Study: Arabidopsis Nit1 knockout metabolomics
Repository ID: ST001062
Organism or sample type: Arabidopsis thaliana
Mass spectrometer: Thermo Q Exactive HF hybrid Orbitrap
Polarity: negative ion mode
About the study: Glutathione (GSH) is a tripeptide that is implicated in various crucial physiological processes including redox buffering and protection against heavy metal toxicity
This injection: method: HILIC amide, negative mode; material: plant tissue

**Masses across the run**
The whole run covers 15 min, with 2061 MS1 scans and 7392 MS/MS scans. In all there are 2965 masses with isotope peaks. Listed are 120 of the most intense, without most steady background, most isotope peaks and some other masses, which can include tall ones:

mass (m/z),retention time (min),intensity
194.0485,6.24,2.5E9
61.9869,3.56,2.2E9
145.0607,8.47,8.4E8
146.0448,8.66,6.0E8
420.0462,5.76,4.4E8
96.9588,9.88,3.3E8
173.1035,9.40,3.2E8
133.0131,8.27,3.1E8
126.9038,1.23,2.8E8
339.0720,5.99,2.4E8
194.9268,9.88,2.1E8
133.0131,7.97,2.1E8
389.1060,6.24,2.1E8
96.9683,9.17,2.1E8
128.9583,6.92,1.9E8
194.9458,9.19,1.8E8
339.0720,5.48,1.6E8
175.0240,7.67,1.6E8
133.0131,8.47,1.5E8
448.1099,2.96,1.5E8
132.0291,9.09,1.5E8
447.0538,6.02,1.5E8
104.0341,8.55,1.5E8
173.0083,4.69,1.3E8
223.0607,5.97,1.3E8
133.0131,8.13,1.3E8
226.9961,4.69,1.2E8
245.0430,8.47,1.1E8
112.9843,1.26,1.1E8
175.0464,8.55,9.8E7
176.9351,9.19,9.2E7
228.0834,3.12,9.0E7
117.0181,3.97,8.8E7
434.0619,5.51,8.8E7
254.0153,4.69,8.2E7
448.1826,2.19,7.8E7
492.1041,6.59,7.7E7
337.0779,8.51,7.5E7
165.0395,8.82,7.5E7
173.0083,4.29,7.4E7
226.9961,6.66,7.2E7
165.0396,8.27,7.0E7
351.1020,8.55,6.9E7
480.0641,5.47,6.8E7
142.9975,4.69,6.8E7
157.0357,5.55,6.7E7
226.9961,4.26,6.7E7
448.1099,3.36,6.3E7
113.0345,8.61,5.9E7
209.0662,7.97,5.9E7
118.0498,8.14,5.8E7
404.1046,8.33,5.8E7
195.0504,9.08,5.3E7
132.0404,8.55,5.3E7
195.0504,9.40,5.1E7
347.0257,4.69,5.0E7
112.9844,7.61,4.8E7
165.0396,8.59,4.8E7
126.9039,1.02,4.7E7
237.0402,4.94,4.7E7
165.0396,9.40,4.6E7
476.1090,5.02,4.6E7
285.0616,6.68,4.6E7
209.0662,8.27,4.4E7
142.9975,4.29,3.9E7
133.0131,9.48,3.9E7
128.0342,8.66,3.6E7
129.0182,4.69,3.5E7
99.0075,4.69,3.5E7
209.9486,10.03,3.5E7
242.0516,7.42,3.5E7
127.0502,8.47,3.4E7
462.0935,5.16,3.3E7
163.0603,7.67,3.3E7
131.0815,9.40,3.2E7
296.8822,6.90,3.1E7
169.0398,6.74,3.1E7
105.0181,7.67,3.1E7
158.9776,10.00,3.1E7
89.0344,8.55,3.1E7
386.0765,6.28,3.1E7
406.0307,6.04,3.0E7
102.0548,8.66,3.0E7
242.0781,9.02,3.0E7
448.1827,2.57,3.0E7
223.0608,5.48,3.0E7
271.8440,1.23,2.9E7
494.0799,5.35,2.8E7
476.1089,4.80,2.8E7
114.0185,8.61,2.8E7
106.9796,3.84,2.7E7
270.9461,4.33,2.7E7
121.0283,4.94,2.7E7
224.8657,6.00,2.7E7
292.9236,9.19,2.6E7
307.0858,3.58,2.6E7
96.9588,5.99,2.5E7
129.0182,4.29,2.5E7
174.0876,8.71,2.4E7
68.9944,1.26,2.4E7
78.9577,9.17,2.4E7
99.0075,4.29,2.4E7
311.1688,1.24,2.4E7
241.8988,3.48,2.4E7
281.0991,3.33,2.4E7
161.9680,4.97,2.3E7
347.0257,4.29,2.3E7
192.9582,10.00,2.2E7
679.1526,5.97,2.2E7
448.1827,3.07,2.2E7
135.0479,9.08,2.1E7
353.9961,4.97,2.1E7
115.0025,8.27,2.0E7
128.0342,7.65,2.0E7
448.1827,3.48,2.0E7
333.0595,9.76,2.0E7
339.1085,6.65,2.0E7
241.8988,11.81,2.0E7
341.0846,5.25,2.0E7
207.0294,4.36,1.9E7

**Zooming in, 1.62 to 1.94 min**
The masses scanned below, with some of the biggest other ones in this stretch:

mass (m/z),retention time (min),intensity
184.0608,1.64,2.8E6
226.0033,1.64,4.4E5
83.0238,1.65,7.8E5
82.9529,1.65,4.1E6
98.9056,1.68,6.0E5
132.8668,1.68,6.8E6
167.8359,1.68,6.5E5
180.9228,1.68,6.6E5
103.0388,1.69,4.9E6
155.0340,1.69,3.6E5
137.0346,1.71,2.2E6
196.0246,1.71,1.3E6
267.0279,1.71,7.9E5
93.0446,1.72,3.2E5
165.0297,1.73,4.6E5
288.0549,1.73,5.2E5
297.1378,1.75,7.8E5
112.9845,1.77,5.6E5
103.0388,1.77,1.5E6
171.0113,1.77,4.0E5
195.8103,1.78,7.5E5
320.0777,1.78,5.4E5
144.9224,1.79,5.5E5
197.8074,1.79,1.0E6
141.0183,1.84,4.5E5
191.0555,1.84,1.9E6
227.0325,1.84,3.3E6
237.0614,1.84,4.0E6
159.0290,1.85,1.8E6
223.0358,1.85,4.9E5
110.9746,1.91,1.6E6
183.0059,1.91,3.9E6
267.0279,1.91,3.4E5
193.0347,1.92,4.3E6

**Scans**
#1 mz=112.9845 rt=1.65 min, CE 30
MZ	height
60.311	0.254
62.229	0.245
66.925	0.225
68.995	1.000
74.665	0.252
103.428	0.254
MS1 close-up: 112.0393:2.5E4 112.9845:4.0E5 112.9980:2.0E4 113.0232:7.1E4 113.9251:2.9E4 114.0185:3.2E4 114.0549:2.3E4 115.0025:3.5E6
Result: The ion is C2F3O2-. This scan alone may not settle the call. Some main peaks are unassigned, so the spectrum may be mixed.

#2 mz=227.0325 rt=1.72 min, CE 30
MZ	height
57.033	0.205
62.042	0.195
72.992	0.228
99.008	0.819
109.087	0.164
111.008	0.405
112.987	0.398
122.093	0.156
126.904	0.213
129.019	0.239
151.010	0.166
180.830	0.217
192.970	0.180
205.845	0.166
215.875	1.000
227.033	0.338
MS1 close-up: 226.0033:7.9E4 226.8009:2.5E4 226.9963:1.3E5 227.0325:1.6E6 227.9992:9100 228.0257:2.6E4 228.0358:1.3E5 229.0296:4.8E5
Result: The ion is C7H12ClO6-. This ion alone may not settle the call.

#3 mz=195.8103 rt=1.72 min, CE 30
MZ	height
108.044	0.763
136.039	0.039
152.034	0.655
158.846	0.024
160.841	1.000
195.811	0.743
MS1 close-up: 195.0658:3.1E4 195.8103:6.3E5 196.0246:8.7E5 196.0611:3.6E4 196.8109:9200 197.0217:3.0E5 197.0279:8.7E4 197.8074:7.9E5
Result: Reads as inorganic or metal-containing ion. This scan alone may not settle the call. The spectrum may be mixed.

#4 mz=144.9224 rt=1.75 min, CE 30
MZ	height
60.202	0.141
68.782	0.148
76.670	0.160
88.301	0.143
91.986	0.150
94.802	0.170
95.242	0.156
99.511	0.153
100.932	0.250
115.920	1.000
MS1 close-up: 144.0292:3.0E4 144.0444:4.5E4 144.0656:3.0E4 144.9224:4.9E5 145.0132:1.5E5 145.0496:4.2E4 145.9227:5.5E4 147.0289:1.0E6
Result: Reads as inorganic or metal-containing ion. This scan alone may not settle the call.

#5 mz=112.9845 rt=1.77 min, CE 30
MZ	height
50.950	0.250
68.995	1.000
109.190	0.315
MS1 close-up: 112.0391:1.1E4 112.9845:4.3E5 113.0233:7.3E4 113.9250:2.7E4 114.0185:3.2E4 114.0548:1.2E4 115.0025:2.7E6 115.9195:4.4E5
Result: Likely Trifluoroacetic acid, O=C(O)C(F)(F)F (C2HF3O2, [M-H]-). Likely class: Carboxylic acids and derivatives. This scan alone may not settle the call.
Candidates for C2HF3O2 [M-H]-, with the chance of each: 0.77 Trifluoroacetic acid, O=C(O)C(F)(F)F; 0.23 not listed
Assigned peaks: 68.995 = CF3- loss of CO2

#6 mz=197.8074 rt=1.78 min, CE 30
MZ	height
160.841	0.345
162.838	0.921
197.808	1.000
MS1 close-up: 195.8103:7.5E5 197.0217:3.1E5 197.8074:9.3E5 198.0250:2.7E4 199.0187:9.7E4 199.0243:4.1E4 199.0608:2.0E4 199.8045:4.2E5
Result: Reads as inorganic or metal-containing ion. This scan alone may not settle the call.

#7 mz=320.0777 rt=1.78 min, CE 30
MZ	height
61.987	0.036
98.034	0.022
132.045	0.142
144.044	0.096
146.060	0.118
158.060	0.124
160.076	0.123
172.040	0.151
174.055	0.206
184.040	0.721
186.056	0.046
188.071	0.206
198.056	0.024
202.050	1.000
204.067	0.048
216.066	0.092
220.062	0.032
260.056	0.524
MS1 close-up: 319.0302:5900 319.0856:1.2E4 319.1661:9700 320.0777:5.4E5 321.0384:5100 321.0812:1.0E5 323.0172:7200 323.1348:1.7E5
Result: Tentative composition C15H14NO7-.
Assigned peaks: 216.066 = C12H10NO3-; 202.050 = C11H8NO3-; 188.071 = C11H10NO2-; 186.056 = C11H8NO2-; 184.040 = C11H6NO2-; 174.055 = C10H8NO2-; 172.040 = C10H6NO2-; 160.076 = C10H10NO-; 158.060 = C10H8NO-; 146.060 = C9H8NO-; 144.044 = C9H6NO-; 132.045 = C8H6NO-

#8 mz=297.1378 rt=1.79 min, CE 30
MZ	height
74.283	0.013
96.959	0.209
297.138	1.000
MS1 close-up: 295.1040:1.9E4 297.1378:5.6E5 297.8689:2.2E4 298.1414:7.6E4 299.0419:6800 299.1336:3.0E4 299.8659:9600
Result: Tentative composition C12H25O6S-. This scan alone may not settle the call.
Assigned peaks: 297.138 = precursor; 96.959 = HO4S-

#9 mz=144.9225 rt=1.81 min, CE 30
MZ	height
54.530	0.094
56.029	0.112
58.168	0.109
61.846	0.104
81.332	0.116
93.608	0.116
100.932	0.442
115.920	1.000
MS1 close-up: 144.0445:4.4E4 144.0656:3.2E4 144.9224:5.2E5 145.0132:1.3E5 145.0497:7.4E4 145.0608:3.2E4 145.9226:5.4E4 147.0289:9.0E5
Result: Reads as inorganic or metal-containing ion. This scan alone may not settle the call.

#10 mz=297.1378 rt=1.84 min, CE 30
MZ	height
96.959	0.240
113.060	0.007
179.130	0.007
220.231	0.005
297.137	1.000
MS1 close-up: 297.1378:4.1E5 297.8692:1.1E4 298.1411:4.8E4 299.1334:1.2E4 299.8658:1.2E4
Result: Likely formula C12H26O6S ([M-H]-, ion C12H25O6S-). Likely class: Organic sulfuric acids and derivatives.
Assigned peaks: 297.137 = precursor; 96.959 = HO4S-

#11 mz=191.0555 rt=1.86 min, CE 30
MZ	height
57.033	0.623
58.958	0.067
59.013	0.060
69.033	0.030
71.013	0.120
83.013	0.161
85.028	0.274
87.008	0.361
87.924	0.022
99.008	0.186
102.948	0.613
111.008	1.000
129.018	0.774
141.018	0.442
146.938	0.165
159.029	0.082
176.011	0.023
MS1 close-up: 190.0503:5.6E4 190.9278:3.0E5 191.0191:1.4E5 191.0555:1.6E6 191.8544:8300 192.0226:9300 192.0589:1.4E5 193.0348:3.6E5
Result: Elutes with scan 2, and together they fit one molecule, C7H12O6, as [M+Cl]- there and [M-H]- here. That would make the ion C7H11O6-.
Assigned peaks: 159.029 = C6H7O5- loss of CH4O; 141.018 = C6H5O4-; 129.018 = C5H5O4- loss of C2H6O2; 111.008 = C5H3O3-; 99.008 = C4H3O3- loss of C3H8O3; 87.008 = C3H3O3-; 85.028 = C4H5O2-; 83.013 = C4H3O2-; 71.013 = C3H3O2-; 69.033 = C4H5O-; 59.013 = C2H3O2-; 57.033 = C3H5O-

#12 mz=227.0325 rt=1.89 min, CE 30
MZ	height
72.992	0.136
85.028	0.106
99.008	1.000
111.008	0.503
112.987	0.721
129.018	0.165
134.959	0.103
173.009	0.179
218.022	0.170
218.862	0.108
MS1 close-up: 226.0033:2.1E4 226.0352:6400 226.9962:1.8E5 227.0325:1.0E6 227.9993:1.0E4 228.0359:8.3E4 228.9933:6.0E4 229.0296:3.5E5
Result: Likely formula C7H12O6 ([M+Cl]-, ion C7H12ClO6-). This ion alone may not settle the call.
Assigned peaks: 129.018 = C5H5O4-; 112.987 = C4HO4-; 111.008 = C5H3O3-; 99.008 = C4H3O3-; 85.028 = C4H5O2-; 72.992 = C2HO3-

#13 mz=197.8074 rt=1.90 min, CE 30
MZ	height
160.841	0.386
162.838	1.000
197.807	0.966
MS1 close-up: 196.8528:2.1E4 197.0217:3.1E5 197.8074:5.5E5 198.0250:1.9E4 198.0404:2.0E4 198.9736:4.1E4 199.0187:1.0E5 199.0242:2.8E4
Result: Reads as inorganic or metal-containing ion. This scan alone may not settle the call.

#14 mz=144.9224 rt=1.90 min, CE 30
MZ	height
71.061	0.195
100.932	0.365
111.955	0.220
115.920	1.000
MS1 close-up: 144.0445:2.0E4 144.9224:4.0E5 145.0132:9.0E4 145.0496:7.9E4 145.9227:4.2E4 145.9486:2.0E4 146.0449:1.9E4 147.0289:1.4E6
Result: Reads as inorganic or metal-containing ion.

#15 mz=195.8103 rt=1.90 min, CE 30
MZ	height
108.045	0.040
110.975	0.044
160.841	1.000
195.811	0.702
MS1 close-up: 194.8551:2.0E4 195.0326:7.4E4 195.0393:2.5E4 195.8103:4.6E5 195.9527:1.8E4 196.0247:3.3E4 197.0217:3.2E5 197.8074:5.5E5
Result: Reads as inorganic or metal-containing ion. This scan alone may not settle the call.

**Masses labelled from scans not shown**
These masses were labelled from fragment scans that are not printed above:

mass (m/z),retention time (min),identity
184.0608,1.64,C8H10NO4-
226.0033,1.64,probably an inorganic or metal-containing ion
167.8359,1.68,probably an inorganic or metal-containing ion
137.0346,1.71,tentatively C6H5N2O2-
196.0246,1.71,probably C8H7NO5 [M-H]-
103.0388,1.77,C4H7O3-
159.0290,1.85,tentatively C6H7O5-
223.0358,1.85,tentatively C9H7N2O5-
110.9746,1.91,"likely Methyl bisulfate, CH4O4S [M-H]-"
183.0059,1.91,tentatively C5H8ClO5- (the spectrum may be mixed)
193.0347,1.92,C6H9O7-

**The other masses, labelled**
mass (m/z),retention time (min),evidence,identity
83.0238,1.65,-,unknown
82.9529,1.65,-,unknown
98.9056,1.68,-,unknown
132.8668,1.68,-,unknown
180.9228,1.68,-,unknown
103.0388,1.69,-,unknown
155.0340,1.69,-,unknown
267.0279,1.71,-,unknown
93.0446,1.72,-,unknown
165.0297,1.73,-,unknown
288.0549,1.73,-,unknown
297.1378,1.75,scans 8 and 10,probably C12H26O6S [M-H]-
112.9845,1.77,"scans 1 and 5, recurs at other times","likely Trifluoroacetic acid, C2HF3O2 [M-H]-, usually a lab contaminant (perhaps background, or a peak's tail)"
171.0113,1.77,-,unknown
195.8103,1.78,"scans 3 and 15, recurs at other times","probably an inorganic or metal-containing ion (perhaps background, or a peak's tail)"
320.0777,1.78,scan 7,tentatively C15H14NO7-
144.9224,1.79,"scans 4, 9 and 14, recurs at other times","probably an inorganic or metal-containing ion (perhaps background, or a peak's tail)"
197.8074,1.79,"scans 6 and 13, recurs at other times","probably an inorganic or metal-containing ion (perhaps background, or a peak's tail)"
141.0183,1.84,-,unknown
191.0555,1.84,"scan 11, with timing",probably [M-H]- of the molecule that gives 227.0325 (C7H12O6)
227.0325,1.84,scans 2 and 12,probably C7H12O6 [M+Cl]-
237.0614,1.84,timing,probably [M+HCOO]- of the molecule that gives 227.0325 (C7H12O6)
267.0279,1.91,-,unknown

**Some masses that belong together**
- At 1.84 min, 3 masses probably come from one molecule, C7H12O6: 227.0325 [M+Cl]-, 191.0555 [M-H]- and 237.0614 [M+HCOO]-.